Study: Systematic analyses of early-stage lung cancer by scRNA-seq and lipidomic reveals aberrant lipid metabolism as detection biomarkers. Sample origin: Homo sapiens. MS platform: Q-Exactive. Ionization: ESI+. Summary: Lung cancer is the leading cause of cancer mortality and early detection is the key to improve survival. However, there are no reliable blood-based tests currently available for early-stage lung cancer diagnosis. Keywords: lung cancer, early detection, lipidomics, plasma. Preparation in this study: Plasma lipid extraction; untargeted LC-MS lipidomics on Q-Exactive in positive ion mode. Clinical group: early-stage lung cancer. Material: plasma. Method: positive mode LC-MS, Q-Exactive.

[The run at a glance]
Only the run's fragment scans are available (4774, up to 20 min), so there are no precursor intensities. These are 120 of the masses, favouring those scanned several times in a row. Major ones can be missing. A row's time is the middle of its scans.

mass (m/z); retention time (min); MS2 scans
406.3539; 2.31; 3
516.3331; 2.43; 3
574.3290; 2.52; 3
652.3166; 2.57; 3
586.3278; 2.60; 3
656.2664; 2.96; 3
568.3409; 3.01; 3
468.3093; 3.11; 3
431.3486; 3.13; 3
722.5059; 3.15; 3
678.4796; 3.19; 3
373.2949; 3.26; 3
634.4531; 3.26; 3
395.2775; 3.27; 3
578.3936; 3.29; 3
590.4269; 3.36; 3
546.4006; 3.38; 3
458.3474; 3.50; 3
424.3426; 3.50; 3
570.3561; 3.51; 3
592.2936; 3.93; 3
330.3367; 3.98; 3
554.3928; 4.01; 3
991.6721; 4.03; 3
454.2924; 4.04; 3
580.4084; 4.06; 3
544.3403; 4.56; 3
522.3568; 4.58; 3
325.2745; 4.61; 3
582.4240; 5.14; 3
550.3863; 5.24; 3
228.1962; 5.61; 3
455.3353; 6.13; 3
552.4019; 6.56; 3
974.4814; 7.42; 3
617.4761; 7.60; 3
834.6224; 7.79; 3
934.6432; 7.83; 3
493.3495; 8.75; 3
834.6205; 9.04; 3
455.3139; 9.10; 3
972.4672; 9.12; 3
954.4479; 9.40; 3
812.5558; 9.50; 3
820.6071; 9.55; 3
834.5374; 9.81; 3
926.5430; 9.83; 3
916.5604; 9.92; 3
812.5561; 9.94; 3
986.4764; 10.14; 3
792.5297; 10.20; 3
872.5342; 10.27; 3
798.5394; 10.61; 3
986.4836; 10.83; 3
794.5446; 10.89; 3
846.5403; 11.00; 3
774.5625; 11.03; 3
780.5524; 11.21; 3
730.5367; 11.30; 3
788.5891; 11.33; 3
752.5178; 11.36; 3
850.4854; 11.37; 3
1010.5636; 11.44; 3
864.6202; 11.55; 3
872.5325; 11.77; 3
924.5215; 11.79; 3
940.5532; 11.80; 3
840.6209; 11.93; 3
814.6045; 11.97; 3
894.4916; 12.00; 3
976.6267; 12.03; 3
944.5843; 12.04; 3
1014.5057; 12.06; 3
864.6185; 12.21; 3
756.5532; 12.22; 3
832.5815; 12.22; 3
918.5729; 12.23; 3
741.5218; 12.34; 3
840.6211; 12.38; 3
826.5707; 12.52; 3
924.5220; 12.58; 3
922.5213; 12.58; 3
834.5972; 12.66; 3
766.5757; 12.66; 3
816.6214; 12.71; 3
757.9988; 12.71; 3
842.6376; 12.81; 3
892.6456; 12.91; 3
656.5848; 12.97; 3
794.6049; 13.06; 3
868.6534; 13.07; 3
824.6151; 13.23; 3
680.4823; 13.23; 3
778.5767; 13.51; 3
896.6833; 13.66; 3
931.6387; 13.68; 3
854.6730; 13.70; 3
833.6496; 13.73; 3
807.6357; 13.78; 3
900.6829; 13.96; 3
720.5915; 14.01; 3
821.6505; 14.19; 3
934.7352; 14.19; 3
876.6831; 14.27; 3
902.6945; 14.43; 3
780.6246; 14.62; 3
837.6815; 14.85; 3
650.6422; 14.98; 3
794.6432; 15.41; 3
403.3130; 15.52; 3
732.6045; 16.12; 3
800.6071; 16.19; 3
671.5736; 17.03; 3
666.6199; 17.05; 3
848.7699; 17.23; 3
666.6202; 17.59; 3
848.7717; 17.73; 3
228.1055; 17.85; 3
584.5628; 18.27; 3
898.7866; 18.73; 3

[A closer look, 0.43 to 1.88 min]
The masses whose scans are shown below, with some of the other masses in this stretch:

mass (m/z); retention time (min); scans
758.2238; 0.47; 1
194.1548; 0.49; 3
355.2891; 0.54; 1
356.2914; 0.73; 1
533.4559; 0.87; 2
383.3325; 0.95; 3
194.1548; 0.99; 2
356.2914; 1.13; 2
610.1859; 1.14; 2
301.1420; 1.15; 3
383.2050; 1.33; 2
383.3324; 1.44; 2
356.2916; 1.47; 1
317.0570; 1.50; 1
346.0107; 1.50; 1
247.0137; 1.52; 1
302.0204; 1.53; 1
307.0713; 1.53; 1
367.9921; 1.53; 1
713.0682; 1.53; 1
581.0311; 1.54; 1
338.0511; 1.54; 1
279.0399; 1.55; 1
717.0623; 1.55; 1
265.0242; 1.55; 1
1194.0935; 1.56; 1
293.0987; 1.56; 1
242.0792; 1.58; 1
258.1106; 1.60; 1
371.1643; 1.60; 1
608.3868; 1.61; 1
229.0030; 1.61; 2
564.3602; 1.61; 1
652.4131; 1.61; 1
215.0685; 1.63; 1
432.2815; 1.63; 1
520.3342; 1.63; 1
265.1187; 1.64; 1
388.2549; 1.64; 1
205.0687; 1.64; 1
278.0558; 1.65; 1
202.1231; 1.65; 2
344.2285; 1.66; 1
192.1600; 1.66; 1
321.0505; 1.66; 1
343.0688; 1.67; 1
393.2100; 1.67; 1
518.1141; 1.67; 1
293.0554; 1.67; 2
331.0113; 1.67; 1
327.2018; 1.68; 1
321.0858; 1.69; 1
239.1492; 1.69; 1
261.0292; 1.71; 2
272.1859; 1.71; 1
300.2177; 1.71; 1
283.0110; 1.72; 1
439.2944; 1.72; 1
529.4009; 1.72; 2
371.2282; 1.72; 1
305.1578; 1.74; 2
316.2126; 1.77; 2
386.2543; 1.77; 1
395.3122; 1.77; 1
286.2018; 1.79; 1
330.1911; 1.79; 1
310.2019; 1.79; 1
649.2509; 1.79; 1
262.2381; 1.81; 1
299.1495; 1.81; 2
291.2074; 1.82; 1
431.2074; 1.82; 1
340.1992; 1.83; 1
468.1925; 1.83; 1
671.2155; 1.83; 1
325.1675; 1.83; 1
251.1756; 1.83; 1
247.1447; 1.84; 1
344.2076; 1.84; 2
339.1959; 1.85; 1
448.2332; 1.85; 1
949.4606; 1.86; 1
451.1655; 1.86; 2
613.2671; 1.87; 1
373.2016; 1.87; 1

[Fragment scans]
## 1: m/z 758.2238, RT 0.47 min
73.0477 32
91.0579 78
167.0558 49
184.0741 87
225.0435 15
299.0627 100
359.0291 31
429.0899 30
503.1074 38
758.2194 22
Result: Likely siloxane background ion. (p = 0.95)

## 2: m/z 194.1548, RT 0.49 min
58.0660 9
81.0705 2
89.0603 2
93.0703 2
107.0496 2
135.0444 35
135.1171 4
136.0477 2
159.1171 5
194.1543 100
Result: Ion C12H20NO+, likely [M+H]+ of C12H19NO; structure open.

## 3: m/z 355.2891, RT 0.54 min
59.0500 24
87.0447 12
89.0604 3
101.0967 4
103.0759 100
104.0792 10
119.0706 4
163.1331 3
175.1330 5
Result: Ion C17H40NO6+, likely [M+NH4]+ of C17H36O6; structure open. The selected precursor is its M+1 isotope peak. (p = 0.77)

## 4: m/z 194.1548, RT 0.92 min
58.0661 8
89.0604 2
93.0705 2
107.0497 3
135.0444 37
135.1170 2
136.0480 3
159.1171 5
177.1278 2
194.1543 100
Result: Ion C12H20NO+, likely [M+H]+ of C12H19NO; structure open.

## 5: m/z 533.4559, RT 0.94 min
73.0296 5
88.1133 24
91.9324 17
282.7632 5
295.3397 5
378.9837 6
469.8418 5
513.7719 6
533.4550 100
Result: Composition C32H62NaO4+; not identified further. Another ion of the same compound would help confirm this.

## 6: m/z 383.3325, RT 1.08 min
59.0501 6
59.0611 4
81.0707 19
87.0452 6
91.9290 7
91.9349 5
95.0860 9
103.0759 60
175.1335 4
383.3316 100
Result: Composition C27H43O+; not identified further. A better scan would help confirm this.

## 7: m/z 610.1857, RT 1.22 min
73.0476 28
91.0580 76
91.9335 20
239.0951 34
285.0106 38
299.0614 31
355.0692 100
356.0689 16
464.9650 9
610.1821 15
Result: Likely siloxane background ion. (p = 0.95)

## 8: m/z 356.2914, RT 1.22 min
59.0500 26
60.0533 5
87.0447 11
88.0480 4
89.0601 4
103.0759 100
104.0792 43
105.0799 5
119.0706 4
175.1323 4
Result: Best ion formula, uncertain: C17H40NO6+. The selected precursor is its M+2 isotope peak. (p = 0.75)

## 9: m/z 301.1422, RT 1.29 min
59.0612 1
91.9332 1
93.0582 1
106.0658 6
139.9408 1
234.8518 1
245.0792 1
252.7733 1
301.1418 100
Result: Neutral losses: C4H8 to 245.0792. Small ions: 106.0658 C7H8N+, 59.0612 C2H7N2+.

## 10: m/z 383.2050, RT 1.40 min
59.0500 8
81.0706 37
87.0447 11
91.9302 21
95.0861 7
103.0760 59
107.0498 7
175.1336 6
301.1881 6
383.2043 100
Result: Best ion formula, uncertain: C18H32NaO7+. This spectrum alone may not be enough to confirm it. (p = 0.56).
Possible structures for C18H32O7 [M+Na]+ (probability): Tributyl citrate, CCCCOC(=O)CC(O)(CC(=O)OCCCC)C(=O)OCCCC: 32%; tris(2-methylpropyl) 2-hydroxypropane-1,2,3-tricarboxylate, CC(C)COC(=O)CC(O)(CC(=O)OCC(C)C)C(=O)OCC(C)C: 5%; dibutyl 2-(1-butylperoxyethenyl)-2-hydroxybutanedioate, C=C(OOCCCC)C(O)(CC(=O)OCCCC)C(=O)OCCCC: 5%; not listed: 58%
Peaks: 59.0500: C3H7O+; 81.0706: C6H9+; 87.0447: C4H7O2+; 95.0861: C7H11+; 103.0760: C5H11O2+; 107.0498: C7H7O+; 175.1336: C9H19O3+; 383.2043: precursor

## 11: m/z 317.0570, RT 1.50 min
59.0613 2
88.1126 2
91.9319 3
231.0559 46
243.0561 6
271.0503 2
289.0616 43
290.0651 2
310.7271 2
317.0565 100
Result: Neutral losses: C2H2O3 to 243.0561. Small ions: 88.1126 C5H14N+, 59.0613 C2H7N2+. Ranked ion formulas (unconfirmed): C12H15Cl2N4O2+, score 0.14; C10H13N4O6S+, score 0.12.

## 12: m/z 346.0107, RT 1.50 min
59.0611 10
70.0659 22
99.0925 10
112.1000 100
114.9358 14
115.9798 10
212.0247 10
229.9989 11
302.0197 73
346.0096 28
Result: Likely iron adduct ion: FeC10H14N2O8+. (p = 0.56)

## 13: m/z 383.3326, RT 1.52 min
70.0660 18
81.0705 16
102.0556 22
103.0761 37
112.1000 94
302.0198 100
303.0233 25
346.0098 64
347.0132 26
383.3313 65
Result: Small ions: 102.0556 C4H8NO2+, 81.0705 C6H9+, 70.0660 C4H8N+.

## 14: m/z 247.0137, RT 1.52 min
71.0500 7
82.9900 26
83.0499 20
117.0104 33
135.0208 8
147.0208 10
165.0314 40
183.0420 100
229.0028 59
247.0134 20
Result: Ion C5H13O7P2+, likely [M+H]+ of C5H12O7P2; structure open. (p = 0.90).
Peaks: 71.0500: C4H7O+; 82.9900: H4O3P+; 83.0499: C5H7O+; 135.0208: C4H8O3P+; 147.0208: C5H8O3P+; 165.0314: C5H10O4P+; 229.0028: C5H11O6P2+; 247.0134: precursor

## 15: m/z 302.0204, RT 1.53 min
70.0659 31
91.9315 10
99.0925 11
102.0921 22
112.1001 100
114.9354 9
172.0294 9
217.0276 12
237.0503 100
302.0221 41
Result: Small ions: 99.0925 C5H11N2+, 70.0659 C4H8N+.

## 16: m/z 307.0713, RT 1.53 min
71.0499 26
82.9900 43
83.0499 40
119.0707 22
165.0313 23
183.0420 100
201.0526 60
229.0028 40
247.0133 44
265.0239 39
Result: Small ions: 119.0707 C5H11O3+. Ranked ion formulas (unconfirmed): C8H21O8P2+, score 0.09.

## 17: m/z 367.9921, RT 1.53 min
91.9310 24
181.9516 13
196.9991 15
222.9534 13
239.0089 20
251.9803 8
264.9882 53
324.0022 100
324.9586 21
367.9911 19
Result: Likely iron adduct ion: FeC9H14NO11+. (p = 0.80)

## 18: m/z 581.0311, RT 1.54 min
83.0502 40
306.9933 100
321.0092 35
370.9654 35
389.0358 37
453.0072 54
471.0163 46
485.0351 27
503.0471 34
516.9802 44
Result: Best ion formula, uncertain: C24H25Cl4O8+. (p = 0.56).
Peaks: 83.0502: C5H7O+; 306.9933: C15H9Cl2O3+; 389.0358: C14H20Cl3O6+; 485.0351: C22H20Cl3O6+; 503.0471: C22H22Cl3O7+; 516.9802: C22H17Cl4O6+

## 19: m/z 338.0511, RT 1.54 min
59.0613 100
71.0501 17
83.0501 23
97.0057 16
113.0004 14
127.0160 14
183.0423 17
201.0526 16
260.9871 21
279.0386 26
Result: Small ions: 71.0501 C4H7O+, 59.0613 C2H7N2+.

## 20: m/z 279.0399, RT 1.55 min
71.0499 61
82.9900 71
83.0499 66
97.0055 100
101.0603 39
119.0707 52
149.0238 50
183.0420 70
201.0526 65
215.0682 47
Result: Best ion formula, uncertain: C8H17KO6P+. Another ion of the same compound would help confirm this. (p = 0.83).
Peaks: 71.0499: C4H7O+; 83.0499: C5H7O+; 101.0603: C5H9O2+; 119.0707: C5H11O3+

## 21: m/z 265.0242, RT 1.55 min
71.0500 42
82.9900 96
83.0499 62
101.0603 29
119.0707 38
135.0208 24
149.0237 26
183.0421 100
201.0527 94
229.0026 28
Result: Likely OCC(CO)(COP(O)O)COP(O)O (C5H14O8P2, [M+H]+). (p = 0.75).
Possible structures for C5H14O8P2 [M+H]+ (probability): OCC(CO)(COP(O)O)COP(O)O: 75%; not listed: 25%
Peaks: 71.0500: C4H7O+; 82.9900: H4O3P+; 83.0499: C5H7O+; 101.0603: C5H9O2+; 119.0707: C5H11O3+; 135.0208: C4H8O3P+; 183.0421: C5H12O5P+ (*CC(CO)(CO)COP(O)O); 229.0026: C5H11O6P2+

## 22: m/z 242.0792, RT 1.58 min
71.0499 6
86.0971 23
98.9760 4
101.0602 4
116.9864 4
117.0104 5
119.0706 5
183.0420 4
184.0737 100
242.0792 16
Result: Best ion formula, uncertain: C7H17NO6P+. (p = 0.75).
Possible structures for C7H17NO6P [M+H]+ (probability): C[N+](C)(C)CCOP(=O)(O)OCC(=O)O: 38%; not listed: 62%
Peaks: 71.0499: C4H7O+; 86.0971: C5H12N+; 119.0706: C5H11O3+; 183.0420: C5H12O5P+; 242.0792: precursor

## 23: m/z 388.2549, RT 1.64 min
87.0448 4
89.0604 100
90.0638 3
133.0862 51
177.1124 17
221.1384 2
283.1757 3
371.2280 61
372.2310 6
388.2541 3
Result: Octaethylene glycol, OCCOCCOCCOCCOCCOCCOCCOCCO; C16H34O9, [M+NH4]+. No standard was run. (p = 0.92). Likely class: Organooxygen compounds.
Possible structures for C16H34O9 [M+NH4]+ (probability): Octaethylene glycol, OCCOCCOCCOCCOCCOCCOCCOCCO: 92%; not listed: 8%
Peaks: 89.0604: C4H9O2+ (*CCOCCO); 133.0862: C6H13O3+ (*CCOCCOCCO); 177.1124: C8H17O4+ (*CCOCCOCCOCCO); 371.2280: C16H35O9+; 388.2541: precursor

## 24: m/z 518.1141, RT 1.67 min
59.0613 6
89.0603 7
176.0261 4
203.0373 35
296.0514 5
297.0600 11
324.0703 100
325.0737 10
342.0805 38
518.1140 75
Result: Tentatively 1-hydroxymidazolam beta-glucuronide, O=C(O)C1OC(OCc2ncc3n2-c2ccc(Cl)cc2C(c2ccccc2F)=NC3)C(O)C(O)C1O or a related isomer (C24H21ClFN3O7, [M+H]+). (p = 0.61). Likely class: Benzodiazepines.
Peaks: 59.0613: C2H7N2+; 297.0600: C17H11ClFN2+; 518.1140: precursor

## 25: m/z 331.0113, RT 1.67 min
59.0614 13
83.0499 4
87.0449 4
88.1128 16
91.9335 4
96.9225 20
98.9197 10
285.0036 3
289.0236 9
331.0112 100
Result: Best ion formula, uncertain: C7H18KO8P2+. Another ion of the same compound would help confirm this.

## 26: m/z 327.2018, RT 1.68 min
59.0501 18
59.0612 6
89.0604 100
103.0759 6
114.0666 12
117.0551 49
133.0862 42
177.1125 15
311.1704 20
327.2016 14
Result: Likely heptaethylene glycol, OCCOCCOCCOCCOCCOCCOCCO (C14H30O8, [M+H]+). (p = 0.89). Likely class: Organooxygen compounds.
Possible structures for C14H30O8 [M+H]+ (probability): heptaethylene glycol, OCCOCCOCCOCCOCCOCCOCCO: 89%; not listed: 11%
Peaks: 59.0501: C3H7O+; 89.0604: C4H9O2+ (*CCOCCO); 103.0759: C5H11O2+; 117.0551: C5H9O3+; 133.0862: C6H13O3+ (*CCOCCOCCO); 177.1125: C8H17O4+ (*CCOCCOCCOCCO); 311.1704: C13H27O8+; 327.2016: precursor

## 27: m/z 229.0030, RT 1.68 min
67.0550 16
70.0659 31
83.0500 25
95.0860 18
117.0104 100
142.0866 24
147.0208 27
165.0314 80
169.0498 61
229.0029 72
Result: Comes out with scan 21, and together they fit one molecule, C5H14O8P2, as [M+H]+ there and [M+H-2H2O]+ here. From this scan alone: No confident match or formula.

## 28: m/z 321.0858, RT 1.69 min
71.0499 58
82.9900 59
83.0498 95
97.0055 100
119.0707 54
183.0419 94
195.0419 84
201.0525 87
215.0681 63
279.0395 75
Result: Best ion formula, uncertain: C9H23O8P2+. (p = 0.56).
Possible structures for C9H22O8P2 [M+H]+ (probability): COP(O)OCC(CO)(CO)COP(O)OC(C)C (in silico): 17%; not listed: 83%
Peaks: 71.0499: C4H7O+; 82.9900: H4O3P+; 83.0498: C5H7O+; 97.0055: CH6O3P+; 119.0707: C5H11O3+; 183.0419: C5H12O5P+; 195.0419: C6H12O5P+; 279.0395: C6H17O8P2+

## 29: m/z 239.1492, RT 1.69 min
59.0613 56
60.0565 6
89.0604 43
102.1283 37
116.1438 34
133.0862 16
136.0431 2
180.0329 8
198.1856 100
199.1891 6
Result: Best ion formula, uncertain: C10H23O6+. Much of the strong signal is not assigned to this ion.

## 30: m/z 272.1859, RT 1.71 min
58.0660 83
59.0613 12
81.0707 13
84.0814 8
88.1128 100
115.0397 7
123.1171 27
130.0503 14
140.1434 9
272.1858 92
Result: Ion C14H26NO4+, likely [M+H]+ of C14H25NO4; structure open. (p = 0.84).
Possible structures for C14H25NO4 [M+H]+ (probability): CC1(C)CC(OC(=O)CCCC(=O)O)CC(C)(C)N1: 28%; COC(=O)CCC(=O)OC1CC(C)(C)NC(C)(C)C1: 20%; not listed: 52%
Peaks: 58.0660: C3H8N+; 81.0707: C6H9+; 84.0814: C5H10N+; 88.1128: C5H14N+; 115.0397: C5H7O3+; 123.1171: C9H15+; 130.0503: C5H8NO3+; 140.1434: C9H18N+; 272.1858: precursor

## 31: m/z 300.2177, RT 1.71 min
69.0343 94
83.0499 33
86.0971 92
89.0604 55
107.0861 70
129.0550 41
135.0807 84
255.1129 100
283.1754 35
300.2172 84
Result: Best ion formula, uncertain: C16H30NO4+. This spectrum alone may not be enough to confirm it. (p = 0.64).
Peaks: 69.0343: C4H5O+; 83.0499: C5H7O+; 107.0861: C8H11+; 129.0550: C6H9O3+; 135.0807: C9H11O+; 300.2172: precursor

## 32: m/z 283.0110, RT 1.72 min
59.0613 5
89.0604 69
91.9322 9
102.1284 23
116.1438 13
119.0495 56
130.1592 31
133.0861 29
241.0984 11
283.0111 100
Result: Small ions: 89.0604 C4H9O2+, 59.0613 C2H7N2+.

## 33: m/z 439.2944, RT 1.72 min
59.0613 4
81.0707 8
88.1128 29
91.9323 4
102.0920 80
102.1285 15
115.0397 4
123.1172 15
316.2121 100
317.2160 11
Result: Small ions: 123.1172 C9H15+, 102.1285 C6H16N+, 88.1128 C5H14N+, 81.0707 C6H9+.

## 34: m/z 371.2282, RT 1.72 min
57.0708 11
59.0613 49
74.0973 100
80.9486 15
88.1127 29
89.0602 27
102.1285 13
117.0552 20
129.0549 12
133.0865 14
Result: Comes out with scan 23, and together they fit one molecule, C16H34O9, as [M+NH4]+ there and [M+H]+ here. That would make the ion C16H35O9+.

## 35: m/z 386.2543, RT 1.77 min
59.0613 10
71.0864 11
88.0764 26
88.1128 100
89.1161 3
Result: Small ions: 88.1128 C5H14N+, 88.0764 C4H10NO+, 71.0864 C5H11+, 59.0613 C2H7N2+.

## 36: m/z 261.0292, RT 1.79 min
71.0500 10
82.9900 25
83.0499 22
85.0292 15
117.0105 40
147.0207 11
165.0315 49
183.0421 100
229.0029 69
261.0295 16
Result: Likely calcium adduct ion: CaC8H13O7+. (p = 0.67)

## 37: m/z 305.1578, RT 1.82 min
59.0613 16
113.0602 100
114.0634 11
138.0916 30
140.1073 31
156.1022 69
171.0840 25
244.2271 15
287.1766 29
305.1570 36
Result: Best ion formula, uncertain: C12H26NaO7+. Another ion of the same compound would help confirm this. Much of the strong signal is not assigned to this ion.

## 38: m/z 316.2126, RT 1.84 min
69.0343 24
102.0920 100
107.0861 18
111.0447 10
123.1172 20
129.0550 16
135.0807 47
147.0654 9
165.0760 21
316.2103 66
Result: Ranked ion formulas (unconfirmed): C16H30NO5+, score 0.64. Top candidate: [M+H]+ of C16H29NO5. If C16H30NO5+: assigned product ions: 165.0760 C6H13O5+, 147.0654 C6H11O4+, 135.0807 C9H11O+, 129.0550 C6H9O3+, 123.1172 C9H15+, 111.0447 C6H7O2+, 107.0861 C8H11+, 102.0920 C5H12NO+, 69.0343 C4H5O+.

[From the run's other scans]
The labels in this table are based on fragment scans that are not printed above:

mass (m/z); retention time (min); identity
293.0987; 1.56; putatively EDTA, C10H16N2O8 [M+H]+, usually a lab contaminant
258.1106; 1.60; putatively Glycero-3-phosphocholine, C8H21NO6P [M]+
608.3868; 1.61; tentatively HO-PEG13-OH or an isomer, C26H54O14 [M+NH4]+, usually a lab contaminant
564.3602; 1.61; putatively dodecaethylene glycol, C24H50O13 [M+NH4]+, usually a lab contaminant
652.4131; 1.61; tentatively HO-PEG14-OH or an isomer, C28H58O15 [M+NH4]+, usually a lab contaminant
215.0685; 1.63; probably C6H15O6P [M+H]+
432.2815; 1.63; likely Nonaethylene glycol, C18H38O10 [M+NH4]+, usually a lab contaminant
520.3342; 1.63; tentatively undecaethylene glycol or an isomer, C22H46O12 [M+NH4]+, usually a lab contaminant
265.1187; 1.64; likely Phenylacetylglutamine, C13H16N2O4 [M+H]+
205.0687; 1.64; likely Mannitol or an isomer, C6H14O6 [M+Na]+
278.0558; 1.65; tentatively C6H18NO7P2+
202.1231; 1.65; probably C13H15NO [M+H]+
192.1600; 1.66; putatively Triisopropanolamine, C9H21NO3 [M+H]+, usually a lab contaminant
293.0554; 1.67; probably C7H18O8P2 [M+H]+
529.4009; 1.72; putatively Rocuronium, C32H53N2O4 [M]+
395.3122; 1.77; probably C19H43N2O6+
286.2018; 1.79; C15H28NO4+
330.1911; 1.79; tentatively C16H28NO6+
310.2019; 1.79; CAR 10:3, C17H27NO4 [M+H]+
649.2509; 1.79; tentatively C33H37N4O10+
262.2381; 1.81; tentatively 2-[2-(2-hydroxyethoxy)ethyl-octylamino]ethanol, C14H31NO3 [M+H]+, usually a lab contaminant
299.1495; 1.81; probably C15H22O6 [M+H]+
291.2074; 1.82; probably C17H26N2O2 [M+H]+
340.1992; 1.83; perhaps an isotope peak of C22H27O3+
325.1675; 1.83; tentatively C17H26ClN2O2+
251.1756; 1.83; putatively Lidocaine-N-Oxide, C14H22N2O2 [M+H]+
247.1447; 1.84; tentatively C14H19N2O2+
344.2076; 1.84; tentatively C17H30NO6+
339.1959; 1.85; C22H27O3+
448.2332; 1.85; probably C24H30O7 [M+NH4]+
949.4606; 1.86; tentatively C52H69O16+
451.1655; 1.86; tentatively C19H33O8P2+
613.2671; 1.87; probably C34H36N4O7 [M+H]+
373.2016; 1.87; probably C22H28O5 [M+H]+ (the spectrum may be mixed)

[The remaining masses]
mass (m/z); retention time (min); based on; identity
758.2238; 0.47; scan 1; probably a siloxane background ion
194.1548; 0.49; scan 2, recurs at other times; probably C12H19NO [M+H]+ (perhaps background, or a peak's tail)
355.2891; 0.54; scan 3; perhaps an isotope peak of C17H40NO6+
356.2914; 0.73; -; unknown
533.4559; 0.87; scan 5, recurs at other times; probably C32H62NaO4+ (perhaps background, or a peak's tail)
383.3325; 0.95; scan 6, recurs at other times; probably C27H43O+ (perhaps background, or a peak's tail)
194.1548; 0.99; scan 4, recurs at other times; probably C12H19NO [M+H]+ (perhaps background, or a peak's tail)
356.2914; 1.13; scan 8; perhaps an isotope peak of C17H40NO6+
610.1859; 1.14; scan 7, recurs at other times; probably a siloxane background ion (perhaps background, or a peak's tail)
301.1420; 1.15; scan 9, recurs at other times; unknown (perhaps background, or a peak's tail)
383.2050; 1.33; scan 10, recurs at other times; tentatively C18H32NaO7+ (perhaps background, or a peak's tail)
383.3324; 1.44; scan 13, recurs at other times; unknown (perhaps background, or a peak's tail)
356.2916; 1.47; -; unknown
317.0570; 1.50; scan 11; unknown
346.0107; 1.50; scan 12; probably an iron adduct ion
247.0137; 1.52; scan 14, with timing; probably [M+H-H2O]+ of the molecule that gives 265.0242 (likely OCC(CO)(COP(O)O)COP(O)O)
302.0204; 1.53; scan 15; unknown
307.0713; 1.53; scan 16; unknown
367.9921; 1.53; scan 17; probably an iron adduct ion
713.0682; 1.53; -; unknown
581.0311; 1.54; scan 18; tentatively C24H25Cl4O8+
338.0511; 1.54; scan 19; unknown
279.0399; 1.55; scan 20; tentatively C8H17KO6P+
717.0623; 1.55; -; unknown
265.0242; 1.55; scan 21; likely OCC(CO)(COP(O)O)COP(O)O, C5H14O8P2 [M+H]+
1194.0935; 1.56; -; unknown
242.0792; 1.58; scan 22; tentatively C7H17NO6P+
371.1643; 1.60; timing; probably [M+2Na-H]+ of the molecule that gives 327.2018 (likely heptaethylene glycol), usually a lab contaminant
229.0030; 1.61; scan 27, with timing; probably [M+H-2H2O]+ of the molecule that gives 265.0242 (likely OCC(CO)(COP(O)O)COP(O)O)
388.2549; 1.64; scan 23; Octaethylene glycol, C16H34O9 [M+NH4]+, usually a lab contaminant
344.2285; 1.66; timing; probably [M+NH4]+ of the molecule that gives 327.2018 (likely heptaethylene glycol), usually a lab contaminant
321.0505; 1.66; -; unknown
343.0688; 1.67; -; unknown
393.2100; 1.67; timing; probably [M+Na]+ of the molecule that gives 388.2549 (Octaethylene glycol), usually a lab contaminant
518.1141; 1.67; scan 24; tentatively 1-hydroxymidazolam beta-glucuronide or an isomer, C24H21ClFN3O7 [M+H]+
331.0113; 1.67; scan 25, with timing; probably [M+K]+ of the molecule that gives 293.0554 (C7H18O8P2)
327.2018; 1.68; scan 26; likely heptaethylene glycol, C14H30O8 [M+H]+, usually a lab contaminant
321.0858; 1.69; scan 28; tentatively C9H23O8P2+
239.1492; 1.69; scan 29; tentatively C10H23O6+ (the spectrum may be mixed)
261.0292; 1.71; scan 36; probably a calcium adduct ion
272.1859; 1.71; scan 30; probably C14H25NO4 [M+H]+
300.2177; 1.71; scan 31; tentatively C16H30NO4+
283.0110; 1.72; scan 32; unknown
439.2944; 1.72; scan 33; unknown
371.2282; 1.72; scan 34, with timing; probably [M+H]+ of the molecule that gives 388.2549 (Octaethylene glycol), usually a lab contaminant
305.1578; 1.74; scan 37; tentatively C12H26NaO7+ (the spectrum may be mixed)
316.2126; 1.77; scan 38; unknown
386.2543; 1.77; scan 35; unknown
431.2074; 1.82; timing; probably [M+H]+ of the molecule that gives 448.2332 (C24H30O7)
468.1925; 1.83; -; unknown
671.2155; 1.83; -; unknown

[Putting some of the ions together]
- At 1.55 min, 3 masses probably come from one molecule, likely OCC(CO)(COP(O)O)COP(O)O (C5H14O8P2): 265.0242 [M+H]+, 247.0137 [M+H-H2O]+ and 229.0030 [M+H-2H2O]+.
- At 1.64 min, 3 masses probably come from one molecule, Octaethylene glycol (C16H34O9), usually a lab contaminant: 388.2549 [M+NH4]+, 371.2282 [M+H]+ and 393.2100 [M+Na]+.
- At 1.67 min, 2 masses probably come from one molecule, C7H18O8P2: 293.0554 [M+H]+ and 331.0113 [M+K]+.
- At 1.68 min, 3 masses probably come from one molecule, likely heptaethylene glycol (C14H30O8), usually a lab contaminant: 327.2018 [M+H]+, 344.2285 [M+NH4]+ and 371.1643 [M+2Na-H]+.
- At 1.85 min, 2 masses probably come from one molecule, C24H30O7: 448.2332 [M+NH4]+ and 431.2074 [M+H]+.